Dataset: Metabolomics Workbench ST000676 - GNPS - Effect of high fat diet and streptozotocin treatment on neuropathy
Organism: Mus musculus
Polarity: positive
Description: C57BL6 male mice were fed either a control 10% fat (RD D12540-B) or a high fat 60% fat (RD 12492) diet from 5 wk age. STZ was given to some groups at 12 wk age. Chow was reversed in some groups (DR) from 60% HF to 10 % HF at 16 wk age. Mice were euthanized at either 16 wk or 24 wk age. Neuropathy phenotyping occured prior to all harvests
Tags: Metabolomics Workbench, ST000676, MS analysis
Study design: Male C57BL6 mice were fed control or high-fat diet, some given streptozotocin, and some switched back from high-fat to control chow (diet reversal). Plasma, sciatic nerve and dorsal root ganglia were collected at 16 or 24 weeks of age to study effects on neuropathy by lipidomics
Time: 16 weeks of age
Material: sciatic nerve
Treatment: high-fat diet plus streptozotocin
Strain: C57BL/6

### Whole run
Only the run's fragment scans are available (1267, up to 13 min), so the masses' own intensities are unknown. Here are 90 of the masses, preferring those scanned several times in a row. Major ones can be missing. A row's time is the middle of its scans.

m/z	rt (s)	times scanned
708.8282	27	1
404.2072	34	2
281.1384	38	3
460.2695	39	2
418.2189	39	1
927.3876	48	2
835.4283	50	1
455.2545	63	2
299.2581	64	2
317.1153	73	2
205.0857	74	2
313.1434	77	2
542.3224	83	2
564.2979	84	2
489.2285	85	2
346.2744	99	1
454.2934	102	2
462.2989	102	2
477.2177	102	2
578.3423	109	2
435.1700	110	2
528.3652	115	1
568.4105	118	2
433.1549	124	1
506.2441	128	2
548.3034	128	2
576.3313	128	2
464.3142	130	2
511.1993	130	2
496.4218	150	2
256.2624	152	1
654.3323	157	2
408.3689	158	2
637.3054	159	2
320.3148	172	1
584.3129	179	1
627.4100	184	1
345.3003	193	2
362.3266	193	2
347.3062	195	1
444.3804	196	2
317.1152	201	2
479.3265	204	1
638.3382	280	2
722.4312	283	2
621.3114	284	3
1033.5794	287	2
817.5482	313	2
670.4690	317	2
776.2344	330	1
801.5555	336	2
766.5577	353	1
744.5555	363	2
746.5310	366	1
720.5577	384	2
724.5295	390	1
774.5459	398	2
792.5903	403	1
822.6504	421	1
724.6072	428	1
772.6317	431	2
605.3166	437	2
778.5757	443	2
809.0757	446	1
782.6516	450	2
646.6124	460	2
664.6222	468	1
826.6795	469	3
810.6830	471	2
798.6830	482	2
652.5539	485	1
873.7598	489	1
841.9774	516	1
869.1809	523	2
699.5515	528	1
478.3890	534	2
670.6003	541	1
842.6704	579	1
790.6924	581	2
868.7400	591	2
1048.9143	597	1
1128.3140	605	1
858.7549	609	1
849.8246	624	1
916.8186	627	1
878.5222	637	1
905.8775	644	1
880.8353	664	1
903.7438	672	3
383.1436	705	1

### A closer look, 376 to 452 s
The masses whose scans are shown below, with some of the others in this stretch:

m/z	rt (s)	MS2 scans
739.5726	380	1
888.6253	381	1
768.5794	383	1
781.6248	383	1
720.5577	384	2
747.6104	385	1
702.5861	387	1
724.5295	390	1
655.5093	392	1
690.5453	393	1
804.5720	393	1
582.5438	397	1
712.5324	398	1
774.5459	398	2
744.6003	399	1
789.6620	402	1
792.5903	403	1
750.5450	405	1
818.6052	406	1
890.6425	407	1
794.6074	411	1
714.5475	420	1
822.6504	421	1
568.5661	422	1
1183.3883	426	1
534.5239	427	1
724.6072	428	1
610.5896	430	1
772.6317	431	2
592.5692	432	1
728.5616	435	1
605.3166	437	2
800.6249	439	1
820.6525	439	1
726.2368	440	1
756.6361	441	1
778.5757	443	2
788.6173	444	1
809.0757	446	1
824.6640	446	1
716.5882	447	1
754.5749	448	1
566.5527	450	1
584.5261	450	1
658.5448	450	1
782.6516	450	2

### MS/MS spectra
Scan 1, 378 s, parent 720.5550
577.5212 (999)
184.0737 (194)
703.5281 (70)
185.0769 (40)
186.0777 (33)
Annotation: Tentatively 1-palmitoyl-2-oleoyl-glycero-3-phosphoethanol, CCCCCCCCC=CCCCCCCCC(=O)OC(COC(=O)CCCCCCCCCCCCCCC)COP(=O)(O)OCC or a related isomer (C39H75O8P, [M+NH4]+).
Annotated peaks:
- 184.0737 C5H15NO4P+
- 577.5212 C37H69O4+
- 703.5281 C39H76O8P+ loss of NH3

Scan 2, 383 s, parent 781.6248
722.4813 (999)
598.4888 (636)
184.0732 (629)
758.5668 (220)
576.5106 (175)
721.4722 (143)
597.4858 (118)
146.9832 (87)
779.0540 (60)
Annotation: Composition C45H86N2O6P+; not identified further.

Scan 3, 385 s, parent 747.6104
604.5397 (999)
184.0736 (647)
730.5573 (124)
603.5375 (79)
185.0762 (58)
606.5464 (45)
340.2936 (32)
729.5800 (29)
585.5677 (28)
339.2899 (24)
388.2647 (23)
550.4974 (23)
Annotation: Ranked ion formulas (unconfirmed): C41H83N2O9+ 0.25. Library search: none.

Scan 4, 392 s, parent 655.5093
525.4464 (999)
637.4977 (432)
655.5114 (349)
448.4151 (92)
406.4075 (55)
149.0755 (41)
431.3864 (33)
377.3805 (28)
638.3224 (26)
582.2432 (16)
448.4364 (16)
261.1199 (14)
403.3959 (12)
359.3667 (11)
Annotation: Tentative composition C37H71N2O5S+.
Annotated peaks:
- 448.4151 C29H54NO2+
- 637.4977 C37H69N2O4S+ loss of H2O
- 655.5114 precursor

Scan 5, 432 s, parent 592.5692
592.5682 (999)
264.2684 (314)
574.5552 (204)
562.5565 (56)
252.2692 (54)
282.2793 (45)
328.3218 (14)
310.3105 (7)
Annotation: Lipid: Cer 18:1;O2/20:1 (C38H73NO3, [M+H]+).
Annotated peaks:
- 252.2692 C17H34N+
- 264.2684 C18H34N+
- 282.2793 C18H36NO+
- 328.3218 C20H42NO2+
- 562.5565 C37H72NO2+ loss of CH2O
- 574.5552 C38H72NO2+ loss of H2O
- 592.5682 precursor

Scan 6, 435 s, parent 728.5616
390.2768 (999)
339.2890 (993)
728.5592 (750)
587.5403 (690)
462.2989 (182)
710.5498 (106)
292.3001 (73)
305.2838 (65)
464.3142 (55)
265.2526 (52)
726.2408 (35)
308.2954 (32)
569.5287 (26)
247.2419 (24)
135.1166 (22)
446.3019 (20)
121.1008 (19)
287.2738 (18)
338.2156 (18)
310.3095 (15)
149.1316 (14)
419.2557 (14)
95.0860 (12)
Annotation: C41H79NO7P+; most likely C41H78NO7P as [M+H]+. No structure assigned.
Annotated peaks:
- 265.2526 C18H33O+
- 292.3001 C20H38N+
- 305.2838 C21H37O+
- 339.2890 C21H39O3+
- 462.2989 C23H45NO6P+
- 464.3142 C23H47NO6P+
- 587.5403 C39H71O3+
- 710.5498 C41H77NO6P+ loss of H2O
- 728.5592 precursor

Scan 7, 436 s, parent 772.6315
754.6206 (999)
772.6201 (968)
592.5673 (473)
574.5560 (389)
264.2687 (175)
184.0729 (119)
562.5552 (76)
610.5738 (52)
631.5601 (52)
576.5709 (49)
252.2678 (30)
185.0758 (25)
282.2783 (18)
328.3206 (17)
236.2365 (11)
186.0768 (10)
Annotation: Lipid HexCer 38:1;O3 (C44H85NO9, [M+H]+); chains and positions are not fixed.
Annotated peaks:
- 264.2687 C18H34N+
- 562.5552 C37H72NO2+
- 574.5560 C38H72NO2+
- 576.5709 C38H74NO2+
- 592.5673 C38H74NO3+
- 610.5738 C38H76NO4+
- 754.6206 C44H84NO8+ loss of H2O
- 772.6201 precursor

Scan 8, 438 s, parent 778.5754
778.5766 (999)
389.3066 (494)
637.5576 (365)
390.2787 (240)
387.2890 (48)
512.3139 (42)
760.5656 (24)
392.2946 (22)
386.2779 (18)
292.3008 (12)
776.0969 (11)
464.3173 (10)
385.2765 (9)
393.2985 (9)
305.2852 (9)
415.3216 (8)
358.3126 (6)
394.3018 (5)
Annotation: C45H81NO7P+; most likely C45H80NO7P as [M+H]+. No structure assigned.
Annotated peaks:
- 387.2890 C25H39O3+
- 392.2946 C27H38NO+
- 512.3139 C27H47NO6P+
- 637.5576 C43H73O3+
- 760.5656 C45H79NO6P+ loss of H2O
- 778.5766 precursor

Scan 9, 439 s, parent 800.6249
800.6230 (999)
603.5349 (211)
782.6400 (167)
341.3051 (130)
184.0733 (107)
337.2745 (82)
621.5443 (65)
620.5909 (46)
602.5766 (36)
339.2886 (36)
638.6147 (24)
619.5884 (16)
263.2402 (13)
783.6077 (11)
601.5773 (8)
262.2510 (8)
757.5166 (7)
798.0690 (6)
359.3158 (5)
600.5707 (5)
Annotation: Level 3: MGDG 36:2 | C45H82O10 | [M+NH4]+. Only the total of carbons and double bonds is known.
Annotated peaks:
- 337.2745 C21H37O3+
- 339.2886 C21H39O3+
- 341.3051 C21H41O3+
- 602.5766 C44H74+•
- 603.5349 C39H71O4+
- 620.5909 C44H76O+•
- 621.5443 C39H73O5+
- 800.6230 precursor

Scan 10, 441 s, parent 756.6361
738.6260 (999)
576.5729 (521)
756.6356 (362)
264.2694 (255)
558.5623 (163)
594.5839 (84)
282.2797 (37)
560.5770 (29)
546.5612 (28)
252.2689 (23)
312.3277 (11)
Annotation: C44H86NO8+; most likely C44H85NO8 as [M+H]+. No structure assigned. Likely class: Sphingolipids.
Annotated peaks:
- 264.2694 C18H34N+
- 558.5623 C38H72NO+
- 576.5729 C38H74NO2+
- 594.5839 C38H76NO3+
- 738.6260 C44H84NO7+ loss of H2O
- 756.6356 precursor

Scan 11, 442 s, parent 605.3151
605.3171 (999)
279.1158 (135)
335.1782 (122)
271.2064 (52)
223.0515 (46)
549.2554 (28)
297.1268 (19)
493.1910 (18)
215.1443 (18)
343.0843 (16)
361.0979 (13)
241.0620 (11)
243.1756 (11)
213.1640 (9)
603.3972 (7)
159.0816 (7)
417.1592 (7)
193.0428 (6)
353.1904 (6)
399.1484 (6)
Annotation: Bis (2,4-di-tert-butylphenyl) pentaerythritol diphosphite, C33H50O6P2, [M+H]+, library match (level 2). SMILES CC(C)(C)c1ccc(OP2OCC3(CO2)COP(Oc2ccc(C(C)(C)C)cc2C(C)(C)C)OC3)c(C(C)(C)C)c1 A positional isomer or stereoisomer could give the same spectrum.
Annotated peaks:
- 213.1640 C16H21+
- 223.0515 C11H12O3P+
- 243.1756 C17H23O+
- 271.2064 C19H27O+
- 297.1268 C22H17O+
- 335.1782 C19H28O3P+
- 605.3171 precursor

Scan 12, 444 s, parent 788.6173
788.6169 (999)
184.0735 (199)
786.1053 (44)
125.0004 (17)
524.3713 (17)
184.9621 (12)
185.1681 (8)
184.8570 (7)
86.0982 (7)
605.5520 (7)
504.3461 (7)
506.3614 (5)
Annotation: [M+H]+ of PC 36:1, C44H86NO8P (rule-based lipid annotation).
Annotated peaks:
- 125.0004 C2H6O4P+
- 184.0735 C5H15NO4P+
- 524.3713 C26H55NO7P+
- 788.6169 precursor

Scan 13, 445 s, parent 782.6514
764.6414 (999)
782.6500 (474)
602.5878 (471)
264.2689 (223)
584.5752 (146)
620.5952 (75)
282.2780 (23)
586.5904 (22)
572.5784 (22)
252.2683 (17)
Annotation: C46H88NO8+; most likely C46H87NO8 as [M+H]+. No structure assigned.
Annotated peaks:
- 264.2689 C18H34N+
- 584.5752 C40H74NO+
- 602.5878 C40H76NO2+
- 620.5952 C40H78NO3+
- 764.6414 C46H86NO7+ loss of H2O
- 782.6500 precursor

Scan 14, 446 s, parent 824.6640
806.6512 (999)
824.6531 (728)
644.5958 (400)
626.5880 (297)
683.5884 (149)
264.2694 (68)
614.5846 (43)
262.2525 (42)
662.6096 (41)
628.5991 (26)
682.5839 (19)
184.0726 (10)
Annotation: C48H90NO9+; most likely C48H89NO9 as [M+H]+. No structure assigned.
Annotated peaks:
- 262.2525 C18H32N+
- 264.2694 C18H34N+
- 614.5846 C41H76NO2+
- 626.5880 C42H76NO2+
- 644.5958 C42H78NO3+
- 662.6096 C42H80NO4+
- 806.6512 C48H88NO8+ loss of H2O
- 824.6531 precursor

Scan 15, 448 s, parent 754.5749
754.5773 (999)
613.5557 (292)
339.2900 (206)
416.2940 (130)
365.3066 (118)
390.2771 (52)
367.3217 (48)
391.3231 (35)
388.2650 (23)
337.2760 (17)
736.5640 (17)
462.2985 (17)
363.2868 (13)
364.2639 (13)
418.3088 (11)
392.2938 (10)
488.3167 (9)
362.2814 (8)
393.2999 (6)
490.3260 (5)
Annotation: Lipid PE O-38:4 (C43H80NO7P, [M+H]+); chains and positions are not fixed.
Annotated peaks:
- 339.2900 C21H39O3+
- 363.2868 C23H39O3+
- 364.2639 C25H34NO+
- 367.3217 C23H43O3+
- 388.2650 C27H34NO+
- 416.2940 C22H43NO4P+
- 462.2985 C23H45NO6P+
- 613.5557 C41H73O3+
- 736.5640 C43H79NO6P+ loss of H2O
- 754.5773 precursor

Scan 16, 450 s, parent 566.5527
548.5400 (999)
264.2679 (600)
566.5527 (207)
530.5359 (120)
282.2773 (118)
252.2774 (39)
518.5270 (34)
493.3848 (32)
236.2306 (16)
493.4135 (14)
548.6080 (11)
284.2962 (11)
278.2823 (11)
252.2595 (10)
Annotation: Fragments are those of a ceramide. Mass fits Cer 18:1;O2/18:0, C36H71NO3, as [M+H]+. Double-bond positions are not determined.
Annotated peaks:
- 264.2679 C18H34N+
- 282.2773 C18H36NO+
- 548.5400 C36H70NO2+ loss of H2O
- 566.5527 precursor

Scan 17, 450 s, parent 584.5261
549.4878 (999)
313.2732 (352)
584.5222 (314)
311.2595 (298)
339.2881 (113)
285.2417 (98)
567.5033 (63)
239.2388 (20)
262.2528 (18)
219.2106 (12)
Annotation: Fragments are those of a diacylglycerol. Mass fits DG 16:0_16:1, C35H66O5, as [M+NH4]+. Chain lengths come from the fragments; sn-positions and double-bond positions are open.
Annotated peaks:
- 285.2417 C17H33O3+
- 311.2595 C19H35O3+
- 313.2732 C19H37O3+
- 339.2881 C21H39O3+
- 549.4878 C35H65O4+ loss of H2O + NH3
- 584.5222 precursor

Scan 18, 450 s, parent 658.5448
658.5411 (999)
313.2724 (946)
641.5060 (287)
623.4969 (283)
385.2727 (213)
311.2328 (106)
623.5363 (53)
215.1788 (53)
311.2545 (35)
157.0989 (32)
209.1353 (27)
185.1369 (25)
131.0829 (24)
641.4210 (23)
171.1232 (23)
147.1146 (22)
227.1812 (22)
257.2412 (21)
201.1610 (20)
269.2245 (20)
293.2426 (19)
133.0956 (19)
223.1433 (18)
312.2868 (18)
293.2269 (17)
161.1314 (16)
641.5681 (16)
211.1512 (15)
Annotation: Level 3: DG 16:0_22:6 | C41H68O5 | [M+NH4]+.
Annotated peaks:
- 215.1788 C16H23+
- 313.2724 C19H37O3+
- 385.2727 C25H37O3+
- 658.5411 precursor

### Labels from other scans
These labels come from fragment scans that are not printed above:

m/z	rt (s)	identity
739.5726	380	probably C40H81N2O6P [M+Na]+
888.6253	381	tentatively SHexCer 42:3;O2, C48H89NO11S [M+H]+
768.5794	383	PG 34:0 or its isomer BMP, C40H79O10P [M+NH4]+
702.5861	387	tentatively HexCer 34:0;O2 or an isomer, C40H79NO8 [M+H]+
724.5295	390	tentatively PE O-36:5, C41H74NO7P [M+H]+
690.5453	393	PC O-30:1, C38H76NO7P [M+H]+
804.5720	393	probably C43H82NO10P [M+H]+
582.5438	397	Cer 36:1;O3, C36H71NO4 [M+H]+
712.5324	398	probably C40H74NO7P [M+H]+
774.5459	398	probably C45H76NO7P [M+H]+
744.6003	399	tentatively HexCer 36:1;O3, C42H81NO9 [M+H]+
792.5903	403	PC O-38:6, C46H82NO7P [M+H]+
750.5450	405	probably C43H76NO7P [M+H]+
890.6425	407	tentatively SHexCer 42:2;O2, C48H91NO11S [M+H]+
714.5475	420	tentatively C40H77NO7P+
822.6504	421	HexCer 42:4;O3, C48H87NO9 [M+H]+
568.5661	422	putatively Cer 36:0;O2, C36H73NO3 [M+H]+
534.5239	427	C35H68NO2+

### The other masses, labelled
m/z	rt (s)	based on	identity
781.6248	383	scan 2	probably C45H86N2O6P+
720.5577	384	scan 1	tentatively 1-palmitoyl-2-oleoyl-glycero-3-phosphoethanol or an isomer, C39H75O8P [M+NH4]+
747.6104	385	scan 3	unassigned
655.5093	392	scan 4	tentatively C37H71N2O5S+
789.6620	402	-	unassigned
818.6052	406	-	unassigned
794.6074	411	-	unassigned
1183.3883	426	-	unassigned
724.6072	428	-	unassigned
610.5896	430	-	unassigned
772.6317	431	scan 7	HexCer 38:1;O3, C44H85NO9 [M+H]+
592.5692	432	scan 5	Cer 18:1;O2/20:1, C38H73NO3 [M+H]+
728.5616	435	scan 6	probably C41H78NO7P [M+H]+
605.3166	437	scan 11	putatively Bis (2,4-di-tert-butylphenyl) pentaerythritol diphosphite, C33H50O6P2 [M+H]+, usually a lab contaminant
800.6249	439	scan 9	MGDG 36:2, C45H82O10 [M+NH4]+
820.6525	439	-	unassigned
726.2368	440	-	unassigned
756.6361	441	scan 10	probably C44H85NO8 [M+H]+
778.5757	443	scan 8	probably C45H80NO7P [M+H]+
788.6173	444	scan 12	PC 36:1, C44H86NO8P [M+H]+
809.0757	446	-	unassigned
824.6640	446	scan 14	probably C48H89NO9 [M+H]+
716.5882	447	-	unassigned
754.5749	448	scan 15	PE O-38:4, C43H80NO7P [M+H]+
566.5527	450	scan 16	Cer 18:1;O2/18:0, C36H71NO3 [M+H]+
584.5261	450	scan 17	DG 16:0_16:1, C35H66O5 [M+NH4]+
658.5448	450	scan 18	DG 16:0_22:6, C41H68O5 [M+NH4]+
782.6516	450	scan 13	probably C46H87NO8 [M+H]+